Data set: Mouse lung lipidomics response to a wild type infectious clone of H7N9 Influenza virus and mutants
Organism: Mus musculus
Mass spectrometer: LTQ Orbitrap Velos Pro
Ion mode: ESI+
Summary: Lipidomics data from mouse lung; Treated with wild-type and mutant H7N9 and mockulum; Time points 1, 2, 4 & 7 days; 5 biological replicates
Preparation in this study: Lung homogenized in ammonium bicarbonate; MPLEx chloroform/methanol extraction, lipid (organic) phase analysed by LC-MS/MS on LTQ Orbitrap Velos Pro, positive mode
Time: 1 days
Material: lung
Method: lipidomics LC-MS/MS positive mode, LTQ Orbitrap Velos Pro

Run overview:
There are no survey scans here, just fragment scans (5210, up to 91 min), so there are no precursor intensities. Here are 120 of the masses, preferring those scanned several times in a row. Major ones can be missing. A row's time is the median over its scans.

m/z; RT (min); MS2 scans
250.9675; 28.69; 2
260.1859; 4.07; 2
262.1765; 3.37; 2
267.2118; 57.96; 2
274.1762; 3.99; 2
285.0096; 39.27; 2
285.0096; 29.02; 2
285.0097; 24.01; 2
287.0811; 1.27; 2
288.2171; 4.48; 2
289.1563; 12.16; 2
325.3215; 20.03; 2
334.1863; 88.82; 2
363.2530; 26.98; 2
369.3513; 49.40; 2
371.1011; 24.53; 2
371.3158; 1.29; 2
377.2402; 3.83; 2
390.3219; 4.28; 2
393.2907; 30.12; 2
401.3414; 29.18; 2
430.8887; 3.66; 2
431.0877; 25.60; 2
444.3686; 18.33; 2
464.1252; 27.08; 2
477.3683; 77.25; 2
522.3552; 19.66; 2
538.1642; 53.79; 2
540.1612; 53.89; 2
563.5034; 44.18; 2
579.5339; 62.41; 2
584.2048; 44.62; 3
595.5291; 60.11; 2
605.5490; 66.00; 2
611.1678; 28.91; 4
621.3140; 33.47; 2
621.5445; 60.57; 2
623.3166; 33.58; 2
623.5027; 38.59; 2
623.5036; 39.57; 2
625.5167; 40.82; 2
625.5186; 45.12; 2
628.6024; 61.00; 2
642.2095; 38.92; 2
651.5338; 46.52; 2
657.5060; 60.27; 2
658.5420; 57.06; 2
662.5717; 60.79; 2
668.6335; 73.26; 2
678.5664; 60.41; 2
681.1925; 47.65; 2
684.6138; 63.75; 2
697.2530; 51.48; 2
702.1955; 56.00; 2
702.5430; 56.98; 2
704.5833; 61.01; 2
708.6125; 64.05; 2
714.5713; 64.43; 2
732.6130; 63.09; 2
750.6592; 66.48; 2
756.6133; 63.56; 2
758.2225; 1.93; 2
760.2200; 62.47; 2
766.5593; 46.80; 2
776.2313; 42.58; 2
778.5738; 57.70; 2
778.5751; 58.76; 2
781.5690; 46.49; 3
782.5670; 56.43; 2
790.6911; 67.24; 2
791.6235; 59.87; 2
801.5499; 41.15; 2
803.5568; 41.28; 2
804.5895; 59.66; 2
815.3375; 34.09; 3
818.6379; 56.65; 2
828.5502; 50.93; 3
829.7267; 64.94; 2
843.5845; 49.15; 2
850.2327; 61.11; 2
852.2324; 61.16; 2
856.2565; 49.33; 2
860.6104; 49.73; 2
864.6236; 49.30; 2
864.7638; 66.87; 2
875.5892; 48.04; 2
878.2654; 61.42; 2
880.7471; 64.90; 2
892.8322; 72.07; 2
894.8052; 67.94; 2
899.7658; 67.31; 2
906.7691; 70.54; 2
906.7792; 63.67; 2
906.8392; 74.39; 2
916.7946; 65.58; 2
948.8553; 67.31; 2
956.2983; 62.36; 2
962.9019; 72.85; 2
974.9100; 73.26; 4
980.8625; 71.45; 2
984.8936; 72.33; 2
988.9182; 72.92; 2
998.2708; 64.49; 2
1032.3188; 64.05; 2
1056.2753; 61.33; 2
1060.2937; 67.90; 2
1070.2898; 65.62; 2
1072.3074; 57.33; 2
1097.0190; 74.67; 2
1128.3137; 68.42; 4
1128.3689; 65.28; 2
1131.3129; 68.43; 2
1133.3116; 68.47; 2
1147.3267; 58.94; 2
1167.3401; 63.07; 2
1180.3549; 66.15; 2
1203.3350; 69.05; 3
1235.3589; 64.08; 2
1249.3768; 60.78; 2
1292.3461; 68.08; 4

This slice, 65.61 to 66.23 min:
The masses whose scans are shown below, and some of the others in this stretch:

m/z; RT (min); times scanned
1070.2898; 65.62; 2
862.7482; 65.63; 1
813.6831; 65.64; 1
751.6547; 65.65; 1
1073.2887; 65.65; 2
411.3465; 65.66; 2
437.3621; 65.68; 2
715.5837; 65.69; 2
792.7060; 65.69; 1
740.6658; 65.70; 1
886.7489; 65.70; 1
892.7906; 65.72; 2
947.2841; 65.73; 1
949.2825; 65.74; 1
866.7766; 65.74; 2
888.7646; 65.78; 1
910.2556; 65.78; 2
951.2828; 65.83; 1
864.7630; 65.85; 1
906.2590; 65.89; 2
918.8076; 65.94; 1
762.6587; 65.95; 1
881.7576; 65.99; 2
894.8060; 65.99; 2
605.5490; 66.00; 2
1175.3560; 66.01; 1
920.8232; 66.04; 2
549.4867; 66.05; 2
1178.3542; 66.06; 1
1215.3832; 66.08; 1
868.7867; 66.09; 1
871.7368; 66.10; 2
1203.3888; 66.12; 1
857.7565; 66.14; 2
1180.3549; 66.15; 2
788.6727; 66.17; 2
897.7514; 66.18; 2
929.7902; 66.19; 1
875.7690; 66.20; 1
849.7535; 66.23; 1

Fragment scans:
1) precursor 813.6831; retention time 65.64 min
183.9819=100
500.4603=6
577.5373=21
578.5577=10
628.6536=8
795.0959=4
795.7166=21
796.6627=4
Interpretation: Ion formula probably C47H94N2O6P+. A better scan would help confirm this. Some main peaks are unassigned, so the spectrum may be mixed.

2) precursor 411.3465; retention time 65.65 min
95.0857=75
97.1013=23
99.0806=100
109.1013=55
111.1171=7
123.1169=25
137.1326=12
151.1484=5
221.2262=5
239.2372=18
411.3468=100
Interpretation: Ion formula C25H47O4+; adduct and structure open. Estimated probability 0.97. Class: Glycerolipids.
Fragment ions: m/z 95.0857 C7H11+ | m/z 97.1013 C7H13+ | m/z 99.0806 C6H11O+ | m/z 109.1013 C8H13+ | m/z 111.1171 C8H15+ | m/z 123.1169 C9H15+ | m/z 137.1326 C10H17+ | m/z 151.1484 C11H19+ | m/z 221.2262 C16H29+ loss of C9H18O4 | m/z 239.2372 C16H31O+ loss of C9H16O3 | m/z 411.3468 precursor

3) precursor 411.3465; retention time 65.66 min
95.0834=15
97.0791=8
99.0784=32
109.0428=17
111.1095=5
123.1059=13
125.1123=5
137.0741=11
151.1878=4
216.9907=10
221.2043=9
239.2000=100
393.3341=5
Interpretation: Ion formula C25H47O4+; adduct and structure open. Estimated probability 0.95. Class: Glycerolipids. A better scan would help confirm this.
Fragment ions: m/z 239.2000 C15H27O2+ loss of C10H20O2

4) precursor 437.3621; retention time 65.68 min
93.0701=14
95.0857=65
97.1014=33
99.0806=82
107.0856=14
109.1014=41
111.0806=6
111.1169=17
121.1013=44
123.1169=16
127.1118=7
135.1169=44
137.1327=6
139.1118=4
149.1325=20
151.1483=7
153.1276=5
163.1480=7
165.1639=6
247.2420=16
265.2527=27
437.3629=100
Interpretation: Ion formula C27H49O4+; adduct and structure open. Estimated probability 0.99.
Fragment ions: m/z 93.0701 C7H9+ | m/z 95.0857 C7H11+ | m/z 97.1014 C7H13+ | m/z 99.0806 C6H11O+ | m/z 107.0856 C8H11+ | m/z 109.1014 C8H13+ | m/z 111.0806 C7H11O+ | m/z 111.1169 C8H15+ | m/z 121.1013 C9H13+ | m/z 123.1169 C9H15+ | m/z 127.1118 C8H15O+ | m/z 135.1169 C10H15+ | m/z 137.1327 C10H17+ | m/z 139.1118 C9H15O+ | m/z 149.1325 C11H17+ | m/z 151.1483 C11H19+ | m/z 153.1276 C10H17O+ | m/z 163.1480 C12H19+ | m/z 165.1639 C12H21+ | m/z 247.2420 C18H31+ loss of C9H18O4 | m/z 265.2527 C18H33O+ loss of C9H16O3 | m/z 437.3629 precursor

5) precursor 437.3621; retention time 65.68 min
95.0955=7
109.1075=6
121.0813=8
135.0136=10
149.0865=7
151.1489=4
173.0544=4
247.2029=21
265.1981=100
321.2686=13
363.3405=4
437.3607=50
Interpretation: Ion formula C27H49O4+; adduct and structure open. A better scan would help confirm this. Some main peaks are unassigned, so the spectrum may be mixed.

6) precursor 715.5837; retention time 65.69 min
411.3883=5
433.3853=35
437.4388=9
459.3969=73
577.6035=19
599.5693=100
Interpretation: Ion formula C43H80NaO6+; adduct and structure open. A better scan would help confirm this.

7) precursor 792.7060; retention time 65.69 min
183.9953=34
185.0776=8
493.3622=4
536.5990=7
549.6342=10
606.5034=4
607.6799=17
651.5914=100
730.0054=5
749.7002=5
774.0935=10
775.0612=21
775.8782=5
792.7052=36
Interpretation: Ion formula probably C49H94NO6+. Estimated probability 0.54.
Fragment ions: m/z 549.6342 C39H81+ | m/z 651.5914 C41H79O5+ loss of C8H15NO | m/z 749.7002 C48H93O5+ loss of HNCO | m/z 792.7052 precursor

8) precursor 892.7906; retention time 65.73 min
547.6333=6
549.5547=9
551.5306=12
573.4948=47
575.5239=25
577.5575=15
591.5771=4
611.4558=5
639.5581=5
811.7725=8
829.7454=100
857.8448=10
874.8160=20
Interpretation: Ion formula probably C55H106NO7+. Another ion of the same compound would help confirm this.

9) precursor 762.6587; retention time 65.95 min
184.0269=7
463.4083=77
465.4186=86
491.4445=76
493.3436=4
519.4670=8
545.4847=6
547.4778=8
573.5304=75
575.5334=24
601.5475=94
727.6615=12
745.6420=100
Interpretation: Ion formula C47H88NO6+; adduct and structure open. A better scan would help confirm this.

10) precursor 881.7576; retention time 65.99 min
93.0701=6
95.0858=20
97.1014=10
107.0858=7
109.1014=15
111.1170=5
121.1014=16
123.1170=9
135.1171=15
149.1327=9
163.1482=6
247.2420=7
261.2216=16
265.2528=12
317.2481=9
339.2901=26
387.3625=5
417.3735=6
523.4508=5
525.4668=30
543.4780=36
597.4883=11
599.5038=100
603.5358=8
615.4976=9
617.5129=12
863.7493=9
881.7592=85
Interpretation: Ion C57H101O6+, likely [M+H]+ of C57H100O6; structure open. Estimated probability 0.94. Class: Glycerolipids.
Fragment ions: m/z 93.0701 C7H9+ | m/z 95.0858 C7H11+ | m/z 97.1014 C7H13+ | m/z 107.0858 C8H11+ | m/z 109.1014 C8H13+ | m/z 111.1170 C8H15+ | m/z 121.1014 C9H13+ | m/z 123.1170 C9H15+ | m/z 135.1171 C10H15+ | m/z 149.1327 C11H17+ | m/z 163.1482 C12H19+ | m/z 247.2420 C18H31+ | m/z 261.2216 C18H29O+ | m/z 265.2528 C18H33O+ | m/z 317.2481 C21H33O2+ | m/z 339.2901 C21H39O3+ | m/z 387.3625 C27H47O+ | m/z 417.3735 C28H49O2+ | m/z 523.4508 C36H59O2+ | m/z 525.4668 C36H61O2+ | m/z 543.4780 C36H63O3+ | m/z 597.4883 C39H65O4+ | m/z 599.5038 C39H67O4+ | m/z 603.5358 C39H71O4+ | m/z 615.4976 C39H67O5+ | m/z 617.5129 C39H69O5+ | m/z 863.7493 C57H99O5+ loss of H2O | m/z 881.7592 precursor

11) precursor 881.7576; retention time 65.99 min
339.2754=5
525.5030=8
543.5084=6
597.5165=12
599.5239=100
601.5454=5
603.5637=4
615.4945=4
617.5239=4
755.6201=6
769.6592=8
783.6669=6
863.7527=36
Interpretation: Ion C57H101O6+, likely [M+H]+ of C57H100O6; structure open. Estimated probability 0.88. Class: Glycerolipids. A better scan would help confirm this.
Fragment ions: m/z 525.5030 C37H65O+ | m/z 599.5239 C36H71O6+ | m/z 755.6201 C48H83O6+ loss of C9H18 | m/z 783.6669 C54H87O3+ | m/z 863.7527 C57H99O5+ loss of H2O

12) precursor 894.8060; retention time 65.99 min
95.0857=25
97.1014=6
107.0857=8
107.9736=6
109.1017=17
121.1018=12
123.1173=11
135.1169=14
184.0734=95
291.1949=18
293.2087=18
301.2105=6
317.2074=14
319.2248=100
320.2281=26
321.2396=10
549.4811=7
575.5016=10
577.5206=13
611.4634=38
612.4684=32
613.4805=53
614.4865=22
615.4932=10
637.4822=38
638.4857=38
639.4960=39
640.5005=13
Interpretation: Low-mass fragments fit 135.1169 C10H15+, 123.1173 C9H15+, 121.1018 C9H13+, 109.1017 C8H13+, 107.0857 C8H11+, 97.1014 C7H13+, 95.0857 C7H11+.

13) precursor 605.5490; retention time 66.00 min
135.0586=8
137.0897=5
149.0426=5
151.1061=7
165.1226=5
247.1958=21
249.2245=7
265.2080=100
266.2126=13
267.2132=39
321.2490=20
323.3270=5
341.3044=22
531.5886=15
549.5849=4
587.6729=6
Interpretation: Ion formula probably C39H73O4+.

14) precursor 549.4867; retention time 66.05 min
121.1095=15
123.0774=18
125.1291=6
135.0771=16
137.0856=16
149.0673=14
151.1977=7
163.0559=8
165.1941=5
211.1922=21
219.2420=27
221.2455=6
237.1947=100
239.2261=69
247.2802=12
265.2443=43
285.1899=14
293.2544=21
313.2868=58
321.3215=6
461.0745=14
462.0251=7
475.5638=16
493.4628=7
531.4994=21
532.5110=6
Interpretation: Ion formula C35H65O4+; adduct and structure open. A better scan would help confirm this.

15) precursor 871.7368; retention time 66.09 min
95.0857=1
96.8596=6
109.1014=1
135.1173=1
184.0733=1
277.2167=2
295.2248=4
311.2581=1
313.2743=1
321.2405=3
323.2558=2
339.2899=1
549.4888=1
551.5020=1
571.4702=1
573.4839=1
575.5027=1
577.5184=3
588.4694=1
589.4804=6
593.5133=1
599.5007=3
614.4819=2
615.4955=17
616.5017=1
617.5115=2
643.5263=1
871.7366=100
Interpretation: Ion formula probably C53H100NaO7+.
Fragment ions: m/z 95.0857 C7H11+ | m/z 109.1014 C8H13+ | m/z 135.1173 C10H15+ | m/z 277.2167 C18H29O2+ | m/z 295.2248 C16H32NaO3+ | m/z 311.2581 C19H35O3+ | m/z 313.2743 C19H37O3+ | m/z 321.2405 C18H34NaO3+ | m/z 323.2558 C18H36NaO3+ | m/z 339.2899 C21H39O3+ | m/z 571.4702 C35H64NaO4+ | m/z 573.4839 C35H66NaO4+ | m/z 599.5007 C37H68NaO4+ | m/z 615.4955 C37H68NaO5+ | m/z 643.5263 C39H72NaO5+ | m/z 871.7366 precursor

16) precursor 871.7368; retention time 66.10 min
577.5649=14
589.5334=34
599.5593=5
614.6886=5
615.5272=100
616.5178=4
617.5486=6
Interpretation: Ion formula probably C53H100NaO7+. A better scan would help confirm this.

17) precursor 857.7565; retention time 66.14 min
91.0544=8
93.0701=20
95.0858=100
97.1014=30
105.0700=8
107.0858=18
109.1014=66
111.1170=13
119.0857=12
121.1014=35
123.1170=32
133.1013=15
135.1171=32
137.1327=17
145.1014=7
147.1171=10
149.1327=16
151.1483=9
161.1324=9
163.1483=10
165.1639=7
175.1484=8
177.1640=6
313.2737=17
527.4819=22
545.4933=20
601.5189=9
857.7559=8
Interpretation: Ion C55H101O6+, likely [M+H]+ of C55H100O6; structure open. Estimated probability 0.76.
Fragment ions: m/z 91.0544 C7H7+ | m/z 93.0701 C7H9+ | m/z 95.0858 C7H11+ | m/z 97.1014 C7H13+ | m/z 105.0700 C8H9+ | m/z 107.0858 C8H11+ | m/z 109.1014 C8H13+ | m/z 111.1170 C8H15+ | m/z 119.0857 C9H11+ | m/z 121.1014 C9H13+ | m/z 123.1170 C9H15+ | m/z 133.1013 C10H13+ | m/z 135.1171 C10H15+ | m/z 137.1327 C10H17+ | m/z 145.1014 C11H13+ | m/z 147.1171 C11H15+ | m/z 149.1327 C11H17+ | m/z 151.1483 C11H19+ | m/z 161.1324 C12H17+ | m/z 163.1483 C12H19+ | m/z 165.1639 C12H21+ | m/z 175.1484 C13H19+ | m/z 177.1640 C13H21+ | m/z 313.2737 C19H37O3+ | m/z 527.4819 C36H63O2+ | m/z 545.4933 C36H65O3+ | m/z 601.5189 C39H69O4+ | m/z 857.7559 precursor

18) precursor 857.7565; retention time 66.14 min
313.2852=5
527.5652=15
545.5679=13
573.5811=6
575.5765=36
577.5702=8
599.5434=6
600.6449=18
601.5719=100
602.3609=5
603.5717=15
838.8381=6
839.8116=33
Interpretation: Ion formula probably C55H101O6+. A better scan would help confirm this.

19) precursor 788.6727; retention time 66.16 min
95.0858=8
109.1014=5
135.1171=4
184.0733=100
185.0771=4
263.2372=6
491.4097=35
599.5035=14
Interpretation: Level 3: TG 46:4 | C49H86O6 | [M+NH4]+.
Fragment ions: m/z 95.0858 C7H11+ | m/z 109.1014 C8H13+ | m/z 135.1171 C10H15+ | m/z 263.2372 C18H31O+ | m/z 491.4097 C31H55O4+ | m/z 599.5035 C39H67O4+ loss of C10H23NO2

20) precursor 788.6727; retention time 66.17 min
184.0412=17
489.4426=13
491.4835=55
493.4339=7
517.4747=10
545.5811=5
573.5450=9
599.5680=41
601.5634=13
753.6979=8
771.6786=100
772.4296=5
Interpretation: Ion formula C49H90NO6+; adduct and structure open. A better scan would help confirm this.

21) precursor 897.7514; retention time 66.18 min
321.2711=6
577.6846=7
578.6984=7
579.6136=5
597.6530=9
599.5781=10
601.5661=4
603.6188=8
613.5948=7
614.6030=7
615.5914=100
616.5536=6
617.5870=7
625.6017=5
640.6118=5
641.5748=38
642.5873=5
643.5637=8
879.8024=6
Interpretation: Ion formula probably C55H102NaO7+.
Fragment ions: m/z 599.5781 C41H75O2+ | m/z 613.5948 C42H77O2+ | m/z 615.5914 C38H79O5+ | m/z 641.5748 C39H77O6+

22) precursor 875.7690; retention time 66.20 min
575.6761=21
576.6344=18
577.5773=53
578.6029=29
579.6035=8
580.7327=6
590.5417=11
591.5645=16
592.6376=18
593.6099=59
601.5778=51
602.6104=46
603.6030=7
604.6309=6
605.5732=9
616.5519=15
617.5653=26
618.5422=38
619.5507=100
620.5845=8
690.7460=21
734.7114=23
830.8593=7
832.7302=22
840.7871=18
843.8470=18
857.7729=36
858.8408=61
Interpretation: Ion formula probably C55H103O7+. Another ion of the same compound would help confirm this.

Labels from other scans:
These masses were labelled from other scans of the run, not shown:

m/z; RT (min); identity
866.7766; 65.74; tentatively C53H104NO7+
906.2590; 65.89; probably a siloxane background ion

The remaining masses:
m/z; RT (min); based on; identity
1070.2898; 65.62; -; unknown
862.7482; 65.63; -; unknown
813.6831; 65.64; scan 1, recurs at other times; tentatively C47H94N2O6P+ (the spectrum may be mixed) (perhaps background, or a peak's tail)
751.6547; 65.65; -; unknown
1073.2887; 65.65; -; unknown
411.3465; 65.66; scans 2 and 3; C25H47O4+
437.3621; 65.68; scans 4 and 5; C27H49O4+
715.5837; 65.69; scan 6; probably C43H80NaO6+
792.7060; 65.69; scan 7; tentatively C49H94NO6+
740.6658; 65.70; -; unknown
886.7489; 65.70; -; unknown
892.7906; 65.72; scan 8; tentatively C55H106NO7+
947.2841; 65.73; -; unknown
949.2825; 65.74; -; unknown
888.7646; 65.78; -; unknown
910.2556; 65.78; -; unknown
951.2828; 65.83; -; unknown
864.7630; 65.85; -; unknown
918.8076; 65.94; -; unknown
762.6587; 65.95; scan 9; probably C47H88NO6+
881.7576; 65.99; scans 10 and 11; probably C57H100O6 [M+H]+
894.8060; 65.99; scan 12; unknown
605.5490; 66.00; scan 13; tentatively C39H73O4+
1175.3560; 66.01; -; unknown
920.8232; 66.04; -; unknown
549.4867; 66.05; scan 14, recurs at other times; probably C35H65O4+ (perhaps background, or a peak's tail)
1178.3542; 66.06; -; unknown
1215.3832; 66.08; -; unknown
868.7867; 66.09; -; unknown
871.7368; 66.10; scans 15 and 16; tentatively C53H100NaO7+
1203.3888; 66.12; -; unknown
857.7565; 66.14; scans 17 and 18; probably C55H100O6 [M+H]+
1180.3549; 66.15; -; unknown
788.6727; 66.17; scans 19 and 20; TG 46:4, C49H86O6 [M+NH4]+
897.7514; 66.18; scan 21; tentatively C55H102NaO7+
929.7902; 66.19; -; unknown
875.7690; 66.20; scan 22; tentatively C55H103O7+
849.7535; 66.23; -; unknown